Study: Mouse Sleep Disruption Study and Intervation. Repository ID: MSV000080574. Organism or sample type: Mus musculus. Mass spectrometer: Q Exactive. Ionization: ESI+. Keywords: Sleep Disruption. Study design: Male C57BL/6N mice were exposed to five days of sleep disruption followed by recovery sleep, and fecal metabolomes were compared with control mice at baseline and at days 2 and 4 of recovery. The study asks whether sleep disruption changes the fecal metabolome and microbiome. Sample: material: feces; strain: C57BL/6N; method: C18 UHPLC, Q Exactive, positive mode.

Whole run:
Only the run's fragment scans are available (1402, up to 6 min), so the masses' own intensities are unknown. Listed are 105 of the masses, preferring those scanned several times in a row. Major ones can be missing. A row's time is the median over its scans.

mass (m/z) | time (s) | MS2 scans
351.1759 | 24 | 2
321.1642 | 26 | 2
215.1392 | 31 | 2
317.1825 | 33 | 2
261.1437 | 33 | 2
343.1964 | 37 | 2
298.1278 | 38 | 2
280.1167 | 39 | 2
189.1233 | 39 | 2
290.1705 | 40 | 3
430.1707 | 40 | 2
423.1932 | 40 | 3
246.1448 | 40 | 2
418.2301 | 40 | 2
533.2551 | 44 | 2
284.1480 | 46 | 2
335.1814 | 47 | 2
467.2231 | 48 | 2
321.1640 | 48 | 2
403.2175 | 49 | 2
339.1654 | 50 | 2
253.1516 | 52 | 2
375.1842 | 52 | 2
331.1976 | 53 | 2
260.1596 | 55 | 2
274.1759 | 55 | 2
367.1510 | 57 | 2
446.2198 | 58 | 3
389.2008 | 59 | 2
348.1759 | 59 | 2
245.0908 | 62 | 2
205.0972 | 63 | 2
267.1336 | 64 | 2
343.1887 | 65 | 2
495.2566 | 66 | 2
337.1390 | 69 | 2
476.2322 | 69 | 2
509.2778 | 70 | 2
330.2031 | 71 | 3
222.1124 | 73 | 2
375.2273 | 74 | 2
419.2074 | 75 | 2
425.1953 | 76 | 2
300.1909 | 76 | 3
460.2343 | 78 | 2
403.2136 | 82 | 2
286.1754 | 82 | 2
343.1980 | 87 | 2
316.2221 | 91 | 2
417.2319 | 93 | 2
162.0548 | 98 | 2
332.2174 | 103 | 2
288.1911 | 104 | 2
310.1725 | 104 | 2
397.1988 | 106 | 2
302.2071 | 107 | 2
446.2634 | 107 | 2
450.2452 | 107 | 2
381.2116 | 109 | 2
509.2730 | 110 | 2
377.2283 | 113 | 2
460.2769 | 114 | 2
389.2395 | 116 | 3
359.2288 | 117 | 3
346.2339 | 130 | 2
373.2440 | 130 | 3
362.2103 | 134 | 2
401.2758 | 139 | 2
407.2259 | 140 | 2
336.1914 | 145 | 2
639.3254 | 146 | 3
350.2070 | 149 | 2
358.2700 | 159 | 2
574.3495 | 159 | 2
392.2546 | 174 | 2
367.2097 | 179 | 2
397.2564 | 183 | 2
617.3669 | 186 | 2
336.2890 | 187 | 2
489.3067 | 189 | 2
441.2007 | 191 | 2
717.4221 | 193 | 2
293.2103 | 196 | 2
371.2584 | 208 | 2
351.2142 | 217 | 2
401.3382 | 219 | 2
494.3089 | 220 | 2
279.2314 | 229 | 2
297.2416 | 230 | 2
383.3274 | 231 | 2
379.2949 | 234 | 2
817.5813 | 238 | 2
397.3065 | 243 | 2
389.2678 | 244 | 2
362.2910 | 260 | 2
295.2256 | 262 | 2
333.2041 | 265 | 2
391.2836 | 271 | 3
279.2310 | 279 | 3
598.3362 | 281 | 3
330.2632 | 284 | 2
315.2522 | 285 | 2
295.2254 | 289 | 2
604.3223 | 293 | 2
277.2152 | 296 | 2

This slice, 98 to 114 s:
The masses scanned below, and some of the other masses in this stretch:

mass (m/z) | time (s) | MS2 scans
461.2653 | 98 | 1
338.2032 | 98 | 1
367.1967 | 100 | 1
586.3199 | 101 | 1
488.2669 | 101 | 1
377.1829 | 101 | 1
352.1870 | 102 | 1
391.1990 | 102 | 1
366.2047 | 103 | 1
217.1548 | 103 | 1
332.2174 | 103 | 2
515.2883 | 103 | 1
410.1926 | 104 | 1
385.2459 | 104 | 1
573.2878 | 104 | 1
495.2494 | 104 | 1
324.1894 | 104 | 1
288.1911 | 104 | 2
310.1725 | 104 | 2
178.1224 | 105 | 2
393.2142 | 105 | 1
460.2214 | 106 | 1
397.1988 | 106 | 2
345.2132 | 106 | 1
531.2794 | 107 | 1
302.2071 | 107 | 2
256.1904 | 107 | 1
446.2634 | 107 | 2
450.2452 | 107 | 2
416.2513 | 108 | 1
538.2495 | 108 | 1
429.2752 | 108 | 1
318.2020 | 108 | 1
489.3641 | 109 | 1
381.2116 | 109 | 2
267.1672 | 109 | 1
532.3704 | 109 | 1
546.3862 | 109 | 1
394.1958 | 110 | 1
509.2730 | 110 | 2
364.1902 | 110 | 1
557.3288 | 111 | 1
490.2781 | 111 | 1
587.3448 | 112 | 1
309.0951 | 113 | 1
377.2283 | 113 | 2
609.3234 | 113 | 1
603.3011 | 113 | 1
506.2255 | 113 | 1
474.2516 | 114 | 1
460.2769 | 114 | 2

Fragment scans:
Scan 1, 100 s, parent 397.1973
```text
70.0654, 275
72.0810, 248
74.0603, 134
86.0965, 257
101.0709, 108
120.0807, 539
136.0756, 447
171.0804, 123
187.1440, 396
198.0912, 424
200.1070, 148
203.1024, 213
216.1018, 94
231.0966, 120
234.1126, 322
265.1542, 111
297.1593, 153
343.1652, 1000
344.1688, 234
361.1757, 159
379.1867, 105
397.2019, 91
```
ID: Ion C19H29N2O7+, likely [M+H]+ of C19H28N2O7; structure open. This scan alone may not settle the call.
Peak formulas, by exact mass: 70.0654: C4H8N+ | 72.0810: C4H10N+ | 74.0603: C3H8NO+ | 86.0965: C5H12N+ | 101.0709: C4H9N2O+ | 136.0756: C8H10NO+ | 171.0804: C12H11O+ | 187.1440: C9H19N2O2+ | 198.0912: C13H12NO+ | 200.1070: C13H14NO+ | 203.1024: C8H15N2O4+ | 216.1018: C13H14NO2+ | 231.0966: C9H15N2O5+ | 234.1126: C13H16NO3+ | 265.1542: C14H21N2O3+ | 297.1593: C18H21N2O2+ | 343.1652: C19H23N2O4+ loss of 3 H2O | 361.1757: C19H25N2O5+ loss of 2 H2O | 379.1867: C19H27N2O6+ loss of H2O

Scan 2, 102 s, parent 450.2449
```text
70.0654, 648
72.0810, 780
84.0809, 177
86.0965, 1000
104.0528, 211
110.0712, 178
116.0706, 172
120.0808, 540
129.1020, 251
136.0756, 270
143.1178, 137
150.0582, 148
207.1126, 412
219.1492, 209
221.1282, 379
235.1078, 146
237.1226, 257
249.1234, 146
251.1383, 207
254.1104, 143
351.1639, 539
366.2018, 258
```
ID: Small ions: 116.0706 C5H10NO2+, 86.0965 C5H12N+, 84.0809 C5H10N+, 72.0810 C4H10N+, 70.0654 C4H8N+.

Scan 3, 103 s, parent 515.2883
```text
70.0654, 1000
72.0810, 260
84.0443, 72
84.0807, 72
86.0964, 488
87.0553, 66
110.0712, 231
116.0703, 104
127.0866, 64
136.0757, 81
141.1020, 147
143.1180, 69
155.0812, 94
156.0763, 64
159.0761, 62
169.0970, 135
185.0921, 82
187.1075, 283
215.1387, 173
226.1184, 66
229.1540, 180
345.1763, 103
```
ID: Small ions: 159.0761 C6H11N2O3+, 156.0763 C6H10N3O2+, 116.0703 C5H10NO2+, 87.0553 C3H7N2O+, 86.0964 C5H12N+, 84.0807 C5H10N+, 84.0443 C4H6NO+, 72.0810 C4H10N+, 70.0654 C4H8N+.

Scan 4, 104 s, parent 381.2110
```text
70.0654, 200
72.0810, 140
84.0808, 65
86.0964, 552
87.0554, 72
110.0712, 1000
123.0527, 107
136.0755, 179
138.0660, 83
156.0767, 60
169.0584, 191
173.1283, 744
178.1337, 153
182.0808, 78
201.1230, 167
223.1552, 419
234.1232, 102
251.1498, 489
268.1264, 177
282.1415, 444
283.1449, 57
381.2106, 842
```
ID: Ion C16H30N4NaO5+, likely [M+Na]+ of C16H30N4O5; structure open.
Peak formulas, by exact mass: 70.0654: C4H8N+ | 72.0810: C4H10N+ | 84.0808: C5H10N+ | 86.0964: C5H12N+ | 87.0554: C3H7N2O+ | 110.0712: C5H8N3+ | 123.0527: C4H8N2NaO+ | 136.0755: C8H10NO+ | 138.0660: C6H8N3O+ | 156.0767: C6H10N3O2+ | 169.0584: C5H10N2NaO3+ | 173.1283: C8H17N2O2+ | 178.1337: C10H16N3+ | 182.0808: C9H12NO3+ | 201.1230: C9H17N2O3+ | 251.1498: C12H19N4O2+ | 268.1264: C10H19N3NaO4+ | 282.1415: C11H21N3NaO4+ loss of C5H9NO | 381.2106: precursor
Candidates for C16H30N4O5 [M+Na]+, with the chance of each: Ile-Gln-Val, CCC(C)C(N)C(=O)NC(CCC(N)=O)C(=O)NC(C(=O)O)C(C)C, p=14% | Leu-Gln-Val, CC(C)CC(N)C(=O)NC(CCC(N)=O)C(=O)NC(C(=O)O)C(C)C, p=3% | not listed, p=83%

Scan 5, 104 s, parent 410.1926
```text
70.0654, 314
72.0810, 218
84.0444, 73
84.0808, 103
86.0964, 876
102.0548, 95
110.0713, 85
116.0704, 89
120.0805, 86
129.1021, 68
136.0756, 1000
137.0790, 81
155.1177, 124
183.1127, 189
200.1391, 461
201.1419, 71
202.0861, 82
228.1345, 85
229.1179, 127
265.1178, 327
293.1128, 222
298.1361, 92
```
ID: Ion C19H28N3O7+, likely [M+H]+ of C19H27N3O7; structure open.
Peak formulas, by exact mass: 70.0654: C4H8N+ | 72.0810: C4H10N+ | 84.0444: C4H6NO+ | 84.0808: C5H10N+ | 86.0964: C5H12N+ | 102.0548: C4H8NO2+ | 110.0713: C5H8N3+ | 116.0704: C5H10NO2+ | 129.1021: C6H13N2O+ | 136.0756: C8H10NO+ | 155.1177: C8H15N2O+ | 183.1127: C9H15N2O2+ | 200.1391: C9H18N3O2+ | 202.0861: C12H12NO2+ | 228.1345: C10H18N3O3+ | 229.1179: C10H17N2O4+ | 265.1178: C13H17N2O4+ | 293.1128: C14H17N2O5+
Candidates for C19H27N3O7 [M+H]+, with the chance of each: Tyr-Glu-Val, CC(C)C(NC(=O)C(CCC(=O)O)NC(=O)C(N)Cc1ccc(O)cc1)C(=O)O, p=14% | Glu-Tyr-Val, CC(C)C(NC(=O)C(Cc1ccc(O)cc1)NC(=O)C(N)CCC(=O)O)C(=O)O, p=5% | not listed, p=81%

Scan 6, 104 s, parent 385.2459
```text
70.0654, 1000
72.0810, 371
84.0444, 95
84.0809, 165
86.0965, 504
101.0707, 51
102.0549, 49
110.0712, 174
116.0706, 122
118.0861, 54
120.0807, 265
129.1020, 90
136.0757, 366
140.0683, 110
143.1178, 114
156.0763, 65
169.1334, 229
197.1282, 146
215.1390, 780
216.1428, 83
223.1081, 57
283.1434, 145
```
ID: Best ion formula, uncertain: C18H33N4O5+. Another ion of the same compound would help confirm this.
Peak formulas, by exact mass: 70.0654: C4H8N+ | 72.0810: C4H10N+ | 84.0444: C4H6NO+ | 84.0809: C5H10N+ | 86.0965: C5H12N+ | 101.0707: C4H9N2O+ | 102.0549: C4H8NO2+ | 110.0712: C5H8N3+ | 116.0706: C5H10NO2+ | 118.0861: C5H12NO2+ | 129.1020: C6H13N2O+ | 136.0757: C8H10NO+ | 140.0683: C5H8N4O+• | 143.1178: C7H15N2O+ | 156.0763: C6H10N3O2+ | 169.1334: C9H17N2O+ | 197.1282: C10H17N2O2+ | 215.1390: C10H19N2O3+ | 223.1081: C11H15N2O3+

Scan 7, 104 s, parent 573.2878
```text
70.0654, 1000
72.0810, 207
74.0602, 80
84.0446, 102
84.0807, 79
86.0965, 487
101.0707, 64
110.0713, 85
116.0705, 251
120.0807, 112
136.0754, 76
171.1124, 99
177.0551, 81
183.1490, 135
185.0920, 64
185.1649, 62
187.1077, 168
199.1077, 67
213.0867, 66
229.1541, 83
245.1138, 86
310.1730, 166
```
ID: Small ions: 116.0705 C5H10NO2+, 101.0707 C4H9N2O+, 86.0965 C5H12N+, 84.0807 C5H10N+, 84.0446 C4H6NO+, 74.0602 C3H8NO+, 72.0810 C4H10N+, 70.0654 C4H8N+.

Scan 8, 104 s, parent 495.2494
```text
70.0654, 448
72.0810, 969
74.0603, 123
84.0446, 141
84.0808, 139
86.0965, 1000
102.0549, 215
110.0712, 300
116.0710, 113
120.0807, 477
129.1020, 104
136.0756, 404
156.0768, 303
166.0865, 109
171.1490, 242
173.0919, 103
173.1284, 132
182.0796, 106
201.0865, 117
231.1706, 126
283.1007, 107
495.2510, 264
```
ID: Small ions: 116.0710 C5H10NO2+, 102.0549 C4H8NO2+, 86.0965 C5H12N+, 84.0808 C5H10N+, 84.0446 C4H6NO+, 74.0603 C3H8NO+, 72.0810 C4H10N+, 70.0654 C4H8N+.

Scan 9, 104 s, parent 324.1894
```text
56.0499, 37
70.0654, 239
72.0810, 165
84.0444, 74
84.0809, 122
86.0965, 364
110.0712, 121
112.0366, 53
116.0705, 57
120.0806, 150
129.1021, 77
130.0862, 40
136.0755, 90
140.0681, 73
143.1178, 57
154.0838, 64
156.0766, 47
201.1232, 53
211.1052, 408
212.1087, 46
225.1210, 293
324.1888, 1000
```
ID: Ion C14H27N3NaO4+, likely [M+Na]+ of C14H27N3O4; structure open.
Peak formulas, by exact mass: 56.0499: C3H6N+ | 70.0654: C4H8N+ | 72.0810: C4H10N+ | 84.0444: C4H6NO+ | 84.0809: C5H10N+ | 86.0965: C5H12N+ | 110.0712: C5H8N3+ | 112.0366: C3H7NNaO2+ | 116.0705: C5H10NO2+ | 129.1021: C6H13N2O+ | 130.0862: C6H12NO2+ | 136.0755: C8H10NO+ | 140.0681: C5H11NNaO2+ | 143.1178: C7H15N2O+ | 154.0838: C6H13NNaO2+ | 156.0766: C6H10N3O2+ | 201.1232: C9H17N2O3+ | 211.1052: C8H16N2NaO3+ | 225.1210: C9H18N2NaO3+ loss of C5H9NO | 324.1888: precursor

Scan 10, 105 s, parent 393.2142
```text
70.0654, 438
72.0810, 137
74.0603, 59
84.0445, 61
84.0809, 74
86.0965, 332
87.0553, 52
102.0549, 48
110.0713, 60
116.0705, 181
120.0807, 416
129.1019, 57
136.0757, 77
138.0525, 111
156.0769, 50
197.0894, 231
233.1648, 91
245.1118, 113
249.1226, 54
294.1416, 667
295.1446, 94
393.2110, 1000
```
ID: Small ions: 116.0705 C5H10NO2+, 102.0549 C4H8NO2+, 87.0553 C3H7N2O+, 86.0965 C5H12N+, 84.0809 C5H10N+, 84.0445 C4H6NO+, 74.0603 C3H8NO+, 72.0810 C4H10N+, 70.0654 C4H8N+.

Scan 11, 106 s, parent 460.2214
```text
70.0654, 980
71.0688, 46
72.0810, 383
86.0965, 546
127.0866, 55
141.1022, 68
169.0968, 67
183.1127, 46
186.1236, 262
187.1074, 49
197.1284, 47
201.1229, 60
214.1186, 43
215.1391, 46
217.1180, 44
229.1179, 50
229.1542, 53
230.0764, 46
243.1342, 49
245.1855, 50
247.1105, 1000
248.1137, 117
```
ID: Ion C19H34N5O6S+, likely [M+H]+ of C19H33N5O6S; structure open.
Peak formulas, by exact mass: 70.0654: C4H8N+ | 72.0810: C4H10N+ | 86.0965: C5H12N+ | 127.0866: C6H11N2O+ | 141.1022: C7H13N2O+ | 169.0968: C8H13N2O2+ | 183.1127: C9H15N2O2+ | 186.1236: C8H16N3O2+ | 187.1074: C8H15N2O3+ | 197.1284: C10H17N2O2+ | 201.1229: C9H17N2O3+ | 214.1186: C9H16N3O3+ | 215.1391: C10H19N2O3+ | 217.1180: C9H17N2O4+ | 229.1179: C10H17N2O4+ | 229.1542: C11H21N2O3+ | 230.0764: C8H12N3O5+ | 243.1342: C11H19N2O4+ | 245.1855: C12H25N2O3+
Candidates for C19H33N5O6S [M+H]+, with the chance of each: CSCCC(NC(=O)C1CCCN1C(=O)C(NC(=O)C(N)CC(N)=O)C(C)C)C(=O)O (in silico), p=18% | not listed, p=82%

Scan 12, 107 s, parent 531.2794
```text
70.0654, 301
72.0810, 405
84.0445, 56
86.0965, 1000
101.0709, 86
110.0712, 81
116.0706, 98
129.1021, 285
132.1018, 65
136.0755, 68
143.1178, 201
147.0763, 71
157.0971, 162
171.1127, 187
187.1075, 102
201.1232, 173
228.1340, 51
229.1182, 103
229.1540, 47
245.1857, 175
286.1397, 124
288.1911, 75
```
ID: Ion C22H39N6O9+, likely [M+H]+ of C22H38N6O9; structure open. This scan alone may not settle the call.
Peak formulas, by exact mass: 70.0654: C4H8N+ | 72.0810: C4H10N+ | 84.0445: C4H6NO+ | 86.0965: C5H12N+ | 101.0709: C4H9N2O+ | 110.0712: C5H8N3+ | 116.0706: C5H10NO2+ | 129.1021: C6H13N2O+ | 132.1018: C6H14NO2+ | 136.0755: C8H10NO+ | 143.1178: C7H15N2O+ | 147.0763: C5H11N2O3+ | 157.0971: C7H13N2O2+ | 171.1127: C8H15N2O2+ | 187.1075: C8H15N2O3+ | 201.1232: C9H17N2O3+ | 228.1340: C10H18N3O3+ | 229.1540: C11H21N2O3+ | 245.1857: C12H25N2O3+ | 286.1397: C12H20N3O5+ | 288.1911: C13H26N3O4+

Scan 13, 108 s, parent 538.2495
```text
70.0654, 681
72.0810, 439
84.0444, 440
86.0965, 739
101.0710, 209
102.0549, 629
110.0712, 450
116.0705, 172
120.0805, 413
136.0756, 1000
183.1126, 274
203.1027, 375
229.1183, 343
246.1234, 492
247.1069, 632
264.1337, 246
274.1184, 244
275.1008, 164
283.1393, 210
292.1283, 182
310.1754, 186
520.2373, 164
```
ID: Ion C24H36N5O9+, likely [M+H]+ of C24H35N5O9; structure open.
Peak formulas, by exact mass: 70.0654: C4H8N+ | 72.0810: C4H10N+ | 84.0444: C4H6NO+ | 86.0965: C5H12N+ | 101.0710: C4H9N2O+ | 102.0549: C4H8NO2+ | 110.0712: C5H8N3+ | 116.0705: C5H10NO2+ | 136.0756: C8H10NO+ | 183.1126: C9H15N2O2+ | 203.1027: C8H15N2O4+ | 229.1183: C10H17N2O4+ | 246.1234: C13H16N3O2+ | 247.1069: C13H15N2O3+ | 264.1337: C13H18N3O3+ | 274.1184: C14H16N3O3+ | 292.1283: C14H18N3O4+ | 310.1754: C15H24N3O4+ | 520.2373: C24H34N5O8+ loss of H2O
Candidates for C24H35N5O9 [M+H]+, with the chance of each: CC(C)C(NC(=O)C(CCC(=O)O)NC(=O)C(Cc1ccc(O)cc1)NC(=O)C(N)CCC(N)=O)C(=O)O (in silico), p=12% | not listed, p=88%

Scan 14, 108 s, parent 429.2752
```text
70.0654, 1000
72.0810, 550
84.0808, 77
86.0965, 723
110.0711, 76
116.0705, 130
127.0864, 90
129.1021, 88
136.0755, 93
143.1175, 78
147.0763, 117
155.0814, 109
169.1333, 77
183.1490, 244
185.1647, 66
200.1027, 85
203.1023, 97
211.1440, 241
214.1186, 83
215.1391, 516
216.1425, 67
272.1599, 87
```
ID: The ion at 215.1391 would be the monomer if this is a proton-bound dimer. Small ions: 116.0705 C5H10NO2+, 86.0965 C5H12N+, 84.0808 C5H10N+, 72.0810 C4H10N+, 70.0654 C4H8N+. Ranked ion formulas (unconfirmed): C25H37N2O4+ 0.11.

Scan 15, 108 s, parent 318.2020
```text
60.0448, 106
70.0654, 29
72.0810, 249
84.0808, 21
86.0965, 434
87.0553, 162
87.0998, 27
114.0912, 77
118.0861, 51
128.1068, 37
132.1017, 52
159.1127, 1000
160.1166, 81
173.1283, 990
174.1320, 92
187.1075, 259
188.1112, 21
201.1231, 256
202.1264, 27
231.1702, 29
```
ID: Ion C14H28N3O5+, likely [M+H]+ of C14H27N3O5; structure open. Likely class: Carboxylic acids and derivatives.
Peak formulas, by exact mass: 60.0448: C2H6NO+ | 72.0810: C4H10N+ | 86.0965: C5H12N+ | 87.0553: C3H7N2O+ | 114.0912: C6H12NO+ | 118.0861: C5H12NO2+ | 132.1017: C6H14NO2+ | 159.1127: C7H15N2O2+ | 173.1283: C8H17N2O2+ | 187.1075: C8H15N2O3+ | 201.1231: C9H17N2O3+
Candidates for C14H27N3O5 [M+H]+, with the chance of each: Ser-Val-Ile, CCC(C)C(NC(=O)C(NC(=O)C(N)CO)C(C)C)C(=O)O, p=20% | Ser-Val-Leu, CC(C)CC(NC(=O)C(NC(=O)C(N)CO)C(C)C)C(=O)O, p=15% | Ser-Leu-Val, CC(C)CC(NC(=O)C(N)CO)C(=O)NC(C(=O)O)C(C)C, p=7% | not listed, p=58%

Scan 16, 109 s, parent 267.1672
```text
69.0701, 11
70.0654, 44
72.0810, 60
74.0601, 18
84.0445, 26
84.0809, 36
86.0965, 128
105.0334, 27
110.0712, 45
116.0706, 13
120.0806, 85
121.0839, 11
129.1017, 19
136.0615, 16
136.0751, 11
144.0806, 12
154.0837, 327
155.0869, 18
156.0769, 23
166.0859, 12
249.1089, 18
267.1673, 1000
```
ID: Ion C12H24N2NaO3+, likely [M+Na]+ of C12H24N2O3; structure open. Likely class: Carboxylic acids and derivatives.
Peak formulas, by exact mass: 70.0654: C4H8N+ | 72.0810: C4H10N+ | 74.0601: C3H8NO+ | 84.0445: C4H6NO+ | 84.0809: C5H10N+ | 86.0965: C5H12N+ | 105.0334: C7H5O+ | 116.0706: C5H10NO2+ | 129.1017: C6H13N2O+ | 154.0837: C6H13NNaO2+ | 267.1673: precursor
Candidates for C12H24N2O3 [M+Na]+, with the chance of each: Isoleucylisoleucine, CCC(C)C(N)C(=O)NC(C(=O)O)C(C)CC, p=6% | H-Ile-Leu-OH, CCC(C)C(N)C(=O)NC(CC(C)C)C(=O)O, p=4% | Leucylleucine, CC(C)CC(N)C(=O)NC(CC(C)C)C(=O)O, p=4% | not listed, p=86%

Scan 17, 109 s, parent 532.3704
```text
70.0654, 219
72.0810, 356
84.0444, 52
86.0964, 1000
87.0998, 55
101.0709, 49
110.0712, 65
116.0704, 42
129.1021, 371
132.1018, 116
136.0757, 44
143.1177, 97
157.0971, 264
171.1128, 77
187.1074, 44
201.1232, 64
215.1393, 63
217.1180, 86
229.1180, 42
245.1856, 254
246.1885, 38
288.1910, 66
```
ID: Small ions: 86.0964 C5H12N+, 84.0444 C4H6NO+, 72.0810 C4H10N+, 70.0654 C4H8N+.

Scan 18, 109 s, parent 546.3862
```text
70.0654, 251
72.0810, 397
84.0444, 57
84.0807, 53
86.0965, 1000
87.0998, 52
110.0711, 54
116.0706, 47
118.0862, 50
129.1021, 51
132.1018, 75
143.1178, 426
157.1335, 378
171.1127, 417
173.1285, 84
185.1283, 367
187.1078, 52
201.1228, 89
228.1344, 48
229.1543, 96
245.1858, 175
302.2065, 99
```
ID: Small ions: 118.0862 C5H12NO2+, 86.0965 C5H12N+, 84.0807 C5H10N+, 84.0444 C4H6NO+, 72.0810 C4H10N+, 70.0654 C4H8N+.

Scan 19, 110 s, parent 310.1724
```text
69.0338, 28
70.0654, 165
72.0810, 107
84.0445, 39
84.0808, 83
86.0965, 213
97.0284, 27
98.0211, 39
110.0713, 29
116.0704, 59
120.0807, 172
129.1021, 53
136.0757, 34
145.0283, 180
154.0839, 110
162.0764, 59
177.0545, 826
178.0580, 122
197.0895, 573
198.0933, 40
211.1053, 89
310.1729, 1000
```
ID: Ion C13H25N3NaO4+, likely [M+Na]+ of C13H25N3O4; structure open.
Peak formulas, by exact mass: 70.0654: C4H8N+ | 72.0810: C4H10N+ | 84.0445: C4H6NO+ | 84.0808: C5H10N+ | 86.0965: C5H12N+ | 98.0211: C2H5NNaO2+ | 116.0704: C5H10NO2+ | 129.1021: C6H13N2O+ | 136.0757: C8H10NO+ | 145.0283: C9H5O2+ | 154.0839: C6H13NNaO2+ | 162.0764: C6H12NO4+ | 197.0895: C7H14N2NaO3+ | 211.1053: C8H16N2NaO3+ loss of C5H9NO | 310.1729: precursor

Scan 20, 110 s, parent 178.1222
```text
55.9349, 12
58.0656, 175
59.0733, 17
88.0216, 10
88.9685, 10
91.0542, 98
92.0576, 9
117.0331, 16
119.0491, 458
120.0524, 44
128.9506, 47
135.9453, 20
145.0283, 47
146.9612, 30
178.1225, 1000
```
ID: [M]+ of C11H16NO, probably trimethyl(phenacyl)azanium, C[N+](C)(C)CC(=O)c1ccccc1.
Peak formulas, by exact mass: 58.0656: C3H8N+ dimethyliminium | 91.0542: C7H7+ loss of C4H9NO | 119.0491: C8H7O+ (*CC(=O)c1ccccc1) | 178.1225: precursor
Candidates for C11H16NO [M]+, with the chance of each: trimethyl(phenacyl)azanium, C[N+](C)(C)CC(=O)c1ccccc1, p=75% | not listed, p=25%

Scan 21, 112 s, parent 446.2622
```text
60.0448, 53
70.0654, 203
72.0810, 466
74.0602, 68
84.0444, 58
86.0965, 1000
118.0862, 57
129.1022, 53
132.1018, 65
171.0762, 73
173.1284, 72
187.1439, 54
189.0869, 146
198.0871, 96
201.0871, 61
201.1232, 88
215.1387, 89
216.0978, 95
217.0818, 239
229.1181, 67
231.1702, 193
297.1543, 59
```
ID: Best ion formula, uncertain: C19H36N5O7+. This scan alone may not settle the call.
Peak formulas, by exact mass: 60.0448: C2H6NO+ | 70.0654: C4H8N+ | 72.0810: C4H10N+ | 74.0602: C3H8NO+ | 84.0444: C4H6NO+ | 86.0965: C5H12N+ | 118.0862: C5H12NO2+ | 129.1022: C6H13N2O+ | 132.1018: C6H14NO2+ | 171.0762: C7H11N2O3+ | 173.1284: C8H17N2O2+ | 187.1439: C9H19N2O2+ | 189.0869: C7H13N2O4+ | 198.0871: C8H12N3O3+ | 201.0871: C8H13N2O4+ | 201.1232: C9H17N2O3+ | 215.1387: C10H19N2O3+ | 216.0978: C8H14N3O4+ | 217.0818: C8H13N2O5+ | 229.1181: C10H17N2O4+ | 231.1702: C11H23N2O3+ | 297.1543: C13H21N4O4+

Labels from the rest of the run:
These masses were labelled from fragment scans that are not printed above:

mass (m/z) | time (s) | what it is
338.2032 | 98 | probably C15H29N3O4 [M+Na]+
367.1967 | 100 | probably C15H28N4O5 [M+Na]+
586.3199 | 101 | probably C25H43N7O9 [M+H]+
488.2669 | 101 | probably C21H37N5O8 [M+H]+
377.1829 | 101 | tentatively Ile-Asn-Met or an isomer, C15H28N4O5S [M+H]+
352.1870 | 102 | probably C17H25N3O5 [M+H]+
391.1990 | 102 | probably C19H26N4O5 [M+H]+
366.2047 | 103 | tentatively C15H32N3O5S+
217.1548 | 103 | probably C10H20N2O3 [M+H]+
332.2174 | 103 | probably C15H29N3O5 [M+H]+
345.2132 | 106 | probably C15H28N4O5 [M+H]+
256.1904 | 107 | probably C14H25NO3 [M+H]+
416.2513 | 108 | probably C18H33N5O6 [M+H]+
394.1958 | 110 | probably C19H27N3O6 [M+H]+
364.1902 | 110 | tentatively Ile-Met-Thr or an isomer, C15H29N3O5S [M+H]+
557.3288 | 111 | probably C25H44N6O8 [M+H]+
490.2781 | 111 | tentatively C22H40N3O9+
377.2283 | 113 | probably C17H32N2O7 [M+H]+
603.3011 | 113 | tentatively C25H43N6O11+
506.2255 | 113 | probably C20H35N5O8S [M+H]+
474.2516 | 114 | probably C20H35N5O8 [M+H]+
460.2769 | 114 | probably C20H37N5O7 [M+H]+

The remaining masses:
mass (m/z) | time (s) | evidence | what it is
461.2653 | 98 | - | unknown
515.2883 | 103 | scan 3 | unknown
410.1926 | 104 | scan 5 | probably C19H27N3O7 [M+H]+
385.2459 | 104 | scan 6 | tentatively C18H33N4O5+
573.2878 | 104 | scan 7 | unknown
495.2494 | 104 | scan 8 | unknown
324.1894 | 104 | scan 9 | probably C14H27N3O4 [M+Na]+
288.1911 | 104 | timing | probably [M+H]+ of the molecule that gives 310.1725 (C13H25N3O4)
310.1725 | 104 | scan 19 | probably C13H25N3O4 [M+Na]+
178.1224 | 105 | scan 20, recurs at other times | likely trimethyl(phenacyl)azanium, C11H16NO [M]+ (perhaps background, or a peak's tail)
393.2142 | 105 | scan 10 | unknown
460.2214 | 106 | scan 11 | probably C19H33N5O6S [M+H]+
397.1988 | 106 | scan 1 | probably C19H28N2O7 [M+H]+
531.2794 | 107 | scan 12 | probably C22H38N6O9 [M+H]+
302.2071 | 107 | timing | probably [M+H]+ of the molecule that gives 324.1894 (C14H27N3O4)
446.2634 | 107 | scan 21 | tentatively C19H36N5O7+
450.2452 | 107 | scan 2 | unknown
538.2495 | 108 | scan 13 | probably C24H35N5O9 [M+H]+
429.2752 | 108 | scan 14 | unknown
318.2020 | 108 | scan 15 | probably C14H27N3O5 [M+H]+
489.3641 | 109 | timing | probably [2M+H]+ of the molecule that gives 267.1672 (C12H24N2O3)
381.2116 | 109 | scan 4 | probably C16H30N4O5 [M+Na]+
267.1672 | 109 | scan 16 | probably C12H24N2O3 [M+Na]+
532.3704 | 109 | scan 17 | unknown
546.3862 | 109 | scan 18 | unknown
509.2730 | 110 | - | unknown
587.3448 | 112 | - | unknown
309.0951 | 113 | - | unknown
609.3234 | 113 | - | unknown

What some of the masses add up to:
- At 104 s, 2 masses probably come from one molecule, C14H27N3O4: 324.1894 [M+Na]+ and 302.2071 [M+H]+.
- At 104 s, 2 masses probably come from one molecule, C13H25N3O4: 310.1725 [M+Na]+ and 288.1911 [M+H]+.
- At 109 s, 2 masses probably come from one molecule, C12H24N2O3: 267.1672 [M+Na]+ and 489.3641 [2M+H]+.